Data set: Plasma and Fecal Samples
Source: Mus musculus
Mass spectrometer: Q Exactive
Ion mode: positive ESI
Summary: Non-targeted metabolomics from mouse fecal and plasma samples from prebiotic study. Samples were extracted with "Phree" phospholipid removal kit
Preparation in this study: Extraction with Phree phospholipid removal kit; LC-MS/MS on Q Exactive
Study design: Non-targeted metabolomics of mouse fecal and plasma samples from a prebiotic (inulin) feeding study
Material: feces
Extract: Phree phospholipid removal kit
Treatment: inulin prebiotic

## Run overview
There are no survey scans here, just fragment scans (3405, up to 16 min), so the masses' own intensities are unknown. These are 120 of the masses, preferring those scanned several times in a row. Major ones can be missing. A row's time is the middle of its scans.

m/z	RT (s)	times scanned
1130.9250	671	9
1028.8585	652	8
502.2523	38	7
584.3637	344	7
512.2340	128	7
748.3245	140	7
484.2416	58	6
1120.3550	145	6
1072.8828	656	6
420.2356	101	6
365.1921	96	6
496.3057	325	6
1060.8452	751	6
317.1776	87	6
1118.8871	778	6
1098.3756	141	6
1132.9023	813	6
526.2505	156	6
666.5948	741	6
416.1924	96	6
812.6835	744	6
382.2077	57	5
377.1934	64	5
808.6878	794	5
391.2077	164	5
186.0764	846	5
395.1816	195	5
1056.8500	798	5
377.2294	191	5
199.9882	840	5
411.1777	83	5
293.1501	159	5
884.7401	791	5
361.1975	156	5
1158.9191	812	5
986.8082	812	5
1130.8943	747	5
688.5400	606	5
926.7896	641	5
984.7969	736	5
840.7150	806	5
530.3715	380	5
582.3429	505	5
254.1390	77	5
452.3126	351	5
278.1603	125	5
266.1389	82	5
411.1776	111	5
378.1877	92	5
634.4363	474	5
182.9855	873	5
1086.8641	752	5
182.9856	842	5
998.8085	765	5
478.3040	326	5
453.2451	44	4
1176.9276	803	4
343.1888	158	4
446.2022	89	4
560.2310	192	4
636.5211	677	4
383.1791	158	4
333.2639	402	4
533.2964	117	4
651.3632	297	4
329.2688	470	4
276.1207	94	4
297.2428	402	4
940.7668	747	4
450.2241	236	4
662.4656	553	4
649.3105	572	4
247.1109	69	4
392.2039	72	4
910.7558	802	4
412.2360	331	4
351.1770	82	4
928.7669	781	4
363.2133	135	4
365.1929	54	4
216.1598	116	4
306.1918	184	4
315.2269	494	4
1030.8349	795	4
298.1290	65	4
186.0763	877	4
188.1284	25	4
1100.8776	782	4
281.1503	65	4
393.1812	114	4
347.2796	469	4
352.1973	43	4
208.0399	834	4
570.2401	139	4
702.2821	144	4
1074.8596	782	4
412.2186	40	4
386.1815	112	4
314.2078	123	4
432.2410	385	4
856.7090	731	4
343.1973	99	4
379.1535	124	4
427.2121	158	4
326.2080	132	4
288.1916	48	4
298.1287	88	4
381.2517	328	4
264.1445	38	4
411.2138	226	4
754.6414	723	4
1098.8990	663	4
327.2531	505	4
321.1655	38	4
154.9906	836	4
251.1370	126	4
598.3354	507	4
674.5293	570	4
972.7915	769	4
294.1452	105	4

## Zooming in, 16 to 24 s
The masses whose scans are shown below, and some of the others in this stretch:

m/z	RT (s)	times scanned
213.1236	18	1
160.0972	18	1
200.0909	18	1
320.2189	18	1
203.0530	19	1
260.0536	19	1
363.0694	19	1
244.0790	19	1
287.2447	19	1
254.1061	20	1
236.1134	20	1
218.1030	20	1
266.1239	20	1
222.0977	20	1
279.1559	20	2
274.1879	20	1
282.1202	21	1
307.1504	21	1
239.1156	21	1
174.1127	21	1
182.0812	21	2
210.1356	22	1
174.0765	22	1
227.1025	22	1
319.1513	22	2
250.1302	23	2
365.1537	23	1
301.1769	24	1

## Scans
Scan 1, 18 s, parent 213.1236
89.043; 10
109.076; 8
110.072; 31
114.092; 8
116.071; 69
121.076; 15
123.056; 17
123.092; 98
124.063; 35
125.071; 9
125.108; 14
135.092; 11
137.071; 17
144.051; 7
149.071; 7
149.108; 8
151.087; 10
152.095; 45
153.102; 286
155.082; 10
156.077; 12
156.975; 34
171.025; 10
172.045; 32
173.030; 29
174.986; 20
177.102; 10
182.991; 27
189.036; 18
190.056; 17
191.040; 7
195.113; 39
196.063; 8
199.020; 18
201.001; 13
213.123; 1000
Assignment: Mass differences fit H2O to 195.113, C2H4O2 to 153.102. Likely formula C10H16N2O3 ([M+H]+, ion C10H17N2O3+). Confidence 0.83.

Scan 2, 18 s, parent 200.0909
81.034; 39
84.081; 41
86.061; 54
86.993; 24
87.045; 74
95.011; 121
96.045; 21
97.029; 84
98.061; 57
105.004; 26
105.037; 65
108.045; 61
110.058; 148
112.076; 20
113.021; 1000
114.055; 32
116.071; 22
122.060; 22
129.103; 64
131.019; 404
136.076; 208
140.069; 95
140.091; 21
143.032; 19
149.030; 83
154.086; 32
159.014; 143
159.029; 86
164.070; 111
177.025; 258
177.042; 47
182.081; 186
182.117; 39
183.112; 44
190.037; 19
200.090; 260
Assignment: Mass differences fit H2O to 182.081, 2 H2O to 164.070, CH2O2 + H2O to 136.076. Ion formula probably C9H14NO4+. This ion alone may not settle the call. Much of the strong signal is not assigned to this ion.

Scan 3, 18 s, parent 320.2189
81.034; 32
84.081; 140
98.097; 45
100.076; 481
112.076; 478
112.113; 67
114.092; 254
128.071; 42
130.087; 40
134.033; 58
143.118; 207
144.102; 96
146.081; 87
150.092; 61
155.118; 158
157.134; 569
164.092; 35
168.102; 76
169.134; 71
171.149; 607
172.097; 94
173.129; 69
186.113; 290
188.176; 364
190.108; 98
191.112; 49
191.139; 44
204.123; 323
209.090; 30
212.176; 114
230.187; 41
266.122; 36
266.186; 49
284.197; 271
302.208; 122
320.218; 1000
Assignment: Mass differences fit C5H8O4 to 188.176. Likely formula C14H29N3O5 ([M+H]+, ion C14H30N3O5+). Confidence 0.82.

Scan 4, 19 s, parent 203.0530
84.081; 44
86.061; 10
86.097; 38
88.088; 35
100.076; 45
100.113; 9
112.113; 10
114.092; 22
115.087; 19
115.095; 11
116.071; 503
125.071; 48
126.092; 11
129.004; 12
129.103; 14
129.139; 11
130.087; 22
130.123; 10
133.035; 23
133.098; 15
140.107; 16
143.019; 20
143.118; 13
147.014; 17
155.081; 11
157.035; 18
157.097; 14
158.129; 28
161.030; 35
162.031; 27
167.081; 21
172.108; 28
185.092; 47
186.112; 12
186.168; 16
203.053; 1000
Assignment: Ion formula probably C6H12NaO6+. A better scan would help confirm this.

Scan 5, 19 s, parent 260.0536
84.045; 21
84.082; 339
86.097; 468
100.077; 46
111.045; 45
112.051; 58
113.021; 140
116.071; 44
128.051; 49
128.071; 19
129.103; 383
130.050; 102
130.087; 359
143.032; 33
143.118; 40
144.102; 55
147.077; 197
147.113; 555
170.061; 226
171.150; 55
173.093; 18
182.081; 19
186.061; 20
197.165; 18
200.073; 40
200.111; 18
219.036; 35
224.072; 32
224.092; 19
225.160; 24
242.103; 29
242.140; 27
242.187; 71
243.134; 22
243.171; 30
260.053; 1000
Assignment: Small ions: 130.050 C5H8NO3+, 116.071 C5H10NO2+, 111.045 C6H7O2+, 100.077 C5H10NO+. Formula: undetermined. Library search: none.

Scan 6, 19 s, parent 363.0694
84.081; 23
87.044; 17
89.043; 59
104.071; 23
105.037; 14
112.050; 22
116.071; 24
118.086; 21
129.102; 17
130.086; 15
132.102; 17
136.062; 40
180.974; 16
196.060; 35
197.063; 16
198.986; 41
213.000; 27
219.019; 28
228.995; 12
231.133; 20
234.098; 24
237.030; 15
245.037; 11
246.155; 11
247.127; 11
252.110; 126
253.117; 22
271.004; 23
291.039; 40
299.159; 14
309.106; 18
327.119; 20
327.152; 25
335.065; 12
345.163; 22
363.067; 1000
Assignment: Small ions: 118.086 C5H12NO2+, 116.071 C5H10NO2+, 112.050 C4H6N3O+, 104.071 C4H10NO2+, 84.081 C5H10N+. Commonly read as 84.081 (lysine or pipecolate immonium), though other structures fit. Formula: undetermined. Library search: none.

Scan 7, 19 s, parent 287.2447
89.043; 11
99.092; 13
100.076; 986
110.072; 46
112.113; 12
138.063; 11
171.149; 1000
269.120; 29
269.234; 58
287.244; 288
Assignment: Likely N1,N12-Diacetylspermine, CC(=O)NCCCNCCCCNCCCNC(C)=O (C14H30N4O2, [M+H]+). Confidence 0.73.
Candidates for C14H30N4O2 [M+H]+, with the chance of each:
- N1,N12-Diacetylspermine, CC(=O)NCCCNCCCCNCCCNC(C)=O (0.73)
- something else (0.27)

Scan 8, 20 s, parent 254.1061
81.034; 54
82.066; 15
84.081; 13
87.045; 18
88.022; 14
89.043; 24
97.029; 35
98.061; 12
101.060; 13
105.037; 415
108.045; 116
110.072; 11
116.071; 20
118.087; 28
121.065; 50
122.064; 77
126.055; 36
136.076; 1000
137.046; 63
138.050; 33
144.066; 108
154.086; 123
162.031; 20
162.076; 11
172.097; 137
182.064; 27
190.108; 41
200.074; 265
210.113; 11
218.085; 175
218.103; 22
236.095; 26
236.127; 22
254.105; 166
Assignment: Mass differences fit 2 H2O to 218.085, 3 H2O to 200.074. Small ions: 121.065 C8H9O+, 108.045 C6H6NO+, 81.034 C5H5O+. Candidate ion formulas, none certain: C9H20NO5S+ 0.79. The first would be C9H19NO5S as [M+H]+. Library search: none.

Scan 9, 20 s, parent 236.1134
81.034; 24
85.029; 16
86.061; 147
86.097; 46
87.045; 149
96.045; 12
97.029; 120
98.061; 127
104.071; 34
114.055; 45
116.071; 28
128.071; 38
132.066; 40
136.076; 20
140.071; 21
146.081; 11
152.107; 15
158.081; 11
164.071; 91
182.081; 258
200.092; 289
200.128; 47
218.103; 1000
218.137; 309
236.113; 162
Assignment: Assigned product ions: 218.103 C9H16NO5+, 200.092 C9H14NO4+, 182.081 C9H12NO3+, 87.045 C4H7O2+. Likely formula C9H17NO6 ([M+H]+, ion C9H18NO6+). Confidence 0.98.

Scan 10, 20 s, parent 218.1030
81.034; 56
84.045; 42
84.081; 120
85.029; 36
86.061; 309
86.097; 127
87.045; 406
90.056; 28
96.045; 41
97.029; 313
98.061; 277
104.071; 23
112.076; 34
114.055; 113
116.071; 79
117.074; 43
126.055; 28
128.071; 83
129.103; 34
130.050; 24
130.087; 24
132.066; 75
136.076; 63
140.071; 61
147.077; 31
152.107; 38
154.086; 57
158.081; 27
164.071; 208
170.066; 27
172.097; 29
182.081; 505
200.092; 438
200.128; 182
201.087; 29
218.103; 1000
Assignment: Appears at about the same time as scan 9, and the two masses fit one molecule, C9H17NO6, as [M+H]+ there and [M+H-H2O]+ here. The ion is then C9H16NO5+.

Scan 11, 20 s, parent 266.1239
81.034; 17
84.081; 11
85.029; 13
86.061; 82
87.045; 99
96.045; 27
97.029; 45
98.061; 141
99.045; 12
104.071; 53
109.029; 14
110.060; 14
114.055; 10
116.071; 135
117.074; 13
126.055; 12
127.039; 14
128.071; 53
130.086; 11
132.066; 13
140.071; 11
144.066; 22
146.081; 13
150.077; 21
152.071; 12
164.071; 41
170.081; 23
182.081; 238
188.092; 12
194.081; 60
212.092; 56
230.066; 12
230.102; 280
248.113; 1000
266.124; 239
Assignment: Assigned product ions: 248.113 C10H18NO6+, 230.102 C10H16NO5+. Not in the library, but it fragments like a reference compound (O=CC(NCC(O)CO)C(O)C(O)C(O)CO) offset by +12.0000 = +C. That gives C10H19NO7 ([M+H]+). The link is tentative.

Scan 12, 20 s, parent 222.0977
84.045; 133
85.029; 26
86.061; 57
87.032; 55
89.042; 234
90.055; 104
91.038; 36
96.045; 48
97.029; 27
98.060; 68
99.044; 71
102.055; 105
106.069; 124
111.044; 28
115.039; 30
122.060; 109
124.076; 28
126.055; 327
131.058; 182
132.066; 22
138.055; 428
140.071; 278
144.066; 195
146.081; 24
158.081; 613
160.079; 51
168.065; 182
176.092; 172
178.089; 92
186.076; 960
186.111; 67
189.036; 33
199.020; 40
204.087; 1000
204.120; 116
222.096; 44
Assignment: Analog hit: a known compound | CC(NC(C=O)C(O)C(O)C(O)CO)C(=O)O | [M+H]+ | delta -30.0106 | -CH2O. Ion C8H16NO6+, neutral C8H15NO6. The scaffold is a hypothesis.

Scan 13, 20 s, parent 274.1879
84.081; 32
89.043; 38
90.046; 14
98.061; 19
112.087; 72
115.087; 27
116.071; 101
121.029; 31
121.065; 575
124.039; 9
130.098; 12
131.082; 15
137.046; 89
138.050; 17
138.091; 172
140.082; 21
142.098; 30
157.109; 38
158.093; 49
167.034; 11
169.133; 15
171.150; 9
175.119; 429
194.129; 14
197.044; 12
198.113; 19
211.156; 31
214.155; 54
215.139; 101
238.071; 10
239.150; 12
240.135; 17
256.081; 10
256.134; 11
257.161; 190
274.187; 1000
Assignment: Likely formula C11H23N5O3 ([M+H]+, ion C11H24N5O3+). Confidence 0.96.

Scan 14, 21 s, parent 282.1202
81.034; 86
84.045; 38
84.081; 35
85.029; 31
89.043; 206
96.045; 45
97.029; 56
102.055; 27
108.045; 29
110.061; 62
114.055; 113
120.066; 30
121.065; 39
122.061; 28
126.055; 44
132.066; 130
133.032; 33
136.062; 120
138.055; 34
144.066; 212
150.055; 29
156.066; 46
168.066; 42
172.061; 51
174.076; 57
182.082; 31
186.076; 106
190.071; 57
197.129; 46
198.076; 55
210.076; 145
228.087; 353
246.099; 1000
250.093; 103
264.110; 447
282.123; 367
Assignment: Mass differences fit H2O to 264.110, CH4O to 250.093, 2 H2O to 246.099, C6H10O4 to 136.062. Likely formula C10H19NO8 ([M+H]+, ion C10H20NO8+). A better scan would help confirm this. Confidence 0.84.

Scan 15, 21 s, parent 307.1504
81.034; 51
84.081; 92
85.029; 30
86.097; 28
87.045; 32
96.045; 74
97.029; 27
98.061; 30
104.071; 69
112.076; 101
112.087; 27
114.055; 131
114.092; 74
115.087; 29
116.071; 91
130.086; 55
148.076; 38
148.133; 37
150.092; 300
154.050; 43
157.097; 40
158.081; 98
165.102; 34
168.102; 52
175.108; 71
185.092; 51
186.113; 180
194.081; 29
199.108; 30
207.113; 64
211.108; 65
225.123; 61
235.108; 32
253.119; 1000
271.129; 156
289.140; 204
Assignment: Assigned ions: 253.119 C12H17N2O4+, 150.092 C9H12NO+. Likely formula C12H22N2O7 ([M+H]+, ion C12H23N2O7+). Confidence 0.93.

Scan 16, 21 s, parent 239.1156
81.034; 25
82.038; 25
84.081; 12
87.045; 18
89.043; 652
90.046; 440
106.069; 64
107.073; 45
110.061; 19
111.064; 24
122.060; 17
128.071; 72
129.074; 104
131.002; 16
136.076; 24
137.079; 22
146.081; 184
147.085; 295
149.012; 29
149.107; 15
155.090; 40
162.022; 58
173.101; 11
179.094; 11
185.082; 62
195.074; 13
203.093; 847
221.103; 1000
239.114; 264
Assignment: Ion formula probably C9H20NO4S+. What was isolated is the M+1 isotope of that ion.

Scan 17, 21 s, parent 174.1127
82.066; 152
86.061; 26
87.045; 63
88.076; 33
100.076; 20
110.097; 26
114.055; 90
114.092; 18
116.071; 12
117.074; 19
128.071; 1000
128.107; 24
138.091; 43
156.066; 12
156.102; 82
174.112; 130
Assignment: Assigned ions: 128.071 C6H10NO2+, 114.055 C5H8NO2+, 82.066 C5H8N+. Likely formula C8H15NO3 ([M+H]+, ion C8H16NO3+). Confidence 0.95.
Candidates for C8H15NO3 [M+H]+, with the chance of each:
- 1-(3-hydroxypropyl)pyrrolidine-2-carboxylic acid, O=C(O)C1CCCN1CCCO (0.35)
- 1-(1-hydroxypropan-2-yl)pyrrolidine-2-carboxylic acid, CC(CO)N1CCCC1C(=O)O (0.04)
- something else (0.61)

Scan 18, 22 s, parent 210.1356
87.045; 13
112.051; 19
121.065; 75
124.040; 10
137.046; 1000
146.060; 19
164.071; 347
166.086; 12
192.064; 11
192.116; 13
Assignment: Ion formula probably C9H16N5O+. Confidence 0.60.

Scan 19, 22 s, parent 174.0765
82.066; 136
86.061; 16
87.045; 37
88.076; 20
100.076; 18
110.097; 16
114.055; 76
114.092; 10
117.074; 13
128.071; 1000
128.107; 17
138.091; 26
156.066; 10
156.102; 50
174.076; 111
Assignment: Likely formula C7H11NO4 ([M+H]+, ion C7H12NO4+). Confidence 0.93.
Candidates for C7H11NO4 [M+H]+, with the chance of each:
- 2,6-Piperidinedicarboxylic acid, O=C(O)C1CCCC(C(=O)O)N1 (0.13)
- something else (0.87)

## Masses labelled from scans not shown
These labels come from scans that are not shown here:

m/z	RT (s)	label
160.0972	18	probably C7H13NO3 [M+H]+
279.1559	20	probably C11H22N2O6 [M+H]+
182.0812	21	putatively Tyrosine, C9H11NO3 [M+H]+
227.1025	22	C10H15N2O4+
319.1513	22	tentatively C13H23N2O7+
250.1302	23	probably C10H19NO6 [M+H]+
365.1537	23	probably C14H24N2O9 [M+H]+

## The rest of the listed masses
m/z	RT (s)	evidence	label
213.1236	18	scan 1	probably C10H16N2O3 [M+H]+
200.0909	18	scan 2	tentatively C9H14NO4+ (the spectrum may be mixed)
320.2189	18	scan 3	probably C14H29N3O5 [M+H]+
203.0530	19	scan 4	tentatively C6H12NaO6+
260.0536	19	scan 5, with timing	probably [M+K]+ of the molecule that gives 222.0977 (C8H15NO6)
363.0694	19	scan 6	unassigned
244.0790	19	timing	probably [M+Na]+ of the molecule that gives 222.0977 (C8H15NO6)
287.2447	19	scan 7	likely N1,N12-Diacetylspermine, C14H30N4O2 [M+H]+
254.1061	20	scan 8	unassigned
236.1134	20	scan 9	probably C9H17NO6 [M+H]+
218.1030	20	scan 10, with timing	probably [M+H-H2O]+ of the molecule that gives 236.1134 (C9H17NO6)
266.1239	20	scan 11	probably C10H19NO7 [M+H]+
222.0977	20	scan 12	probably C8H15NO6 [M+H]+
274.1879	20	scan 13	probably C11H23N5O3 [M+H]+
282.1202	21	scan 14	probably C10H19NO8 [M+H]+
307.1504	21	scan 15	probably C12H22N2O7 [M+H]+
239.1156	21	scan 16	perhaps an isotope peak of C9H20NO4S+
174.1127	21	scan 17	probably C8H15NO3 [M+H]+
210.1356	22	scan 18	tentatively C9H16N5O+
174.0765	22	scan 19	probably C7H11NO4 [M+H]+
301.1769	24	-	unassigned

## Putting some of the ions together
- At 20 s, 2 masses probably come from one molecule, C9H17NO6: 236.1134 [M+H]+ and 218.1030 [M+H-H2O]+.
- At 20 s, 3 masses probably come from one molecule, C8H15NO6: 222.0977 [M+H]+, 244.0790 [M+Na]+ and 260.0536 [M+K]+.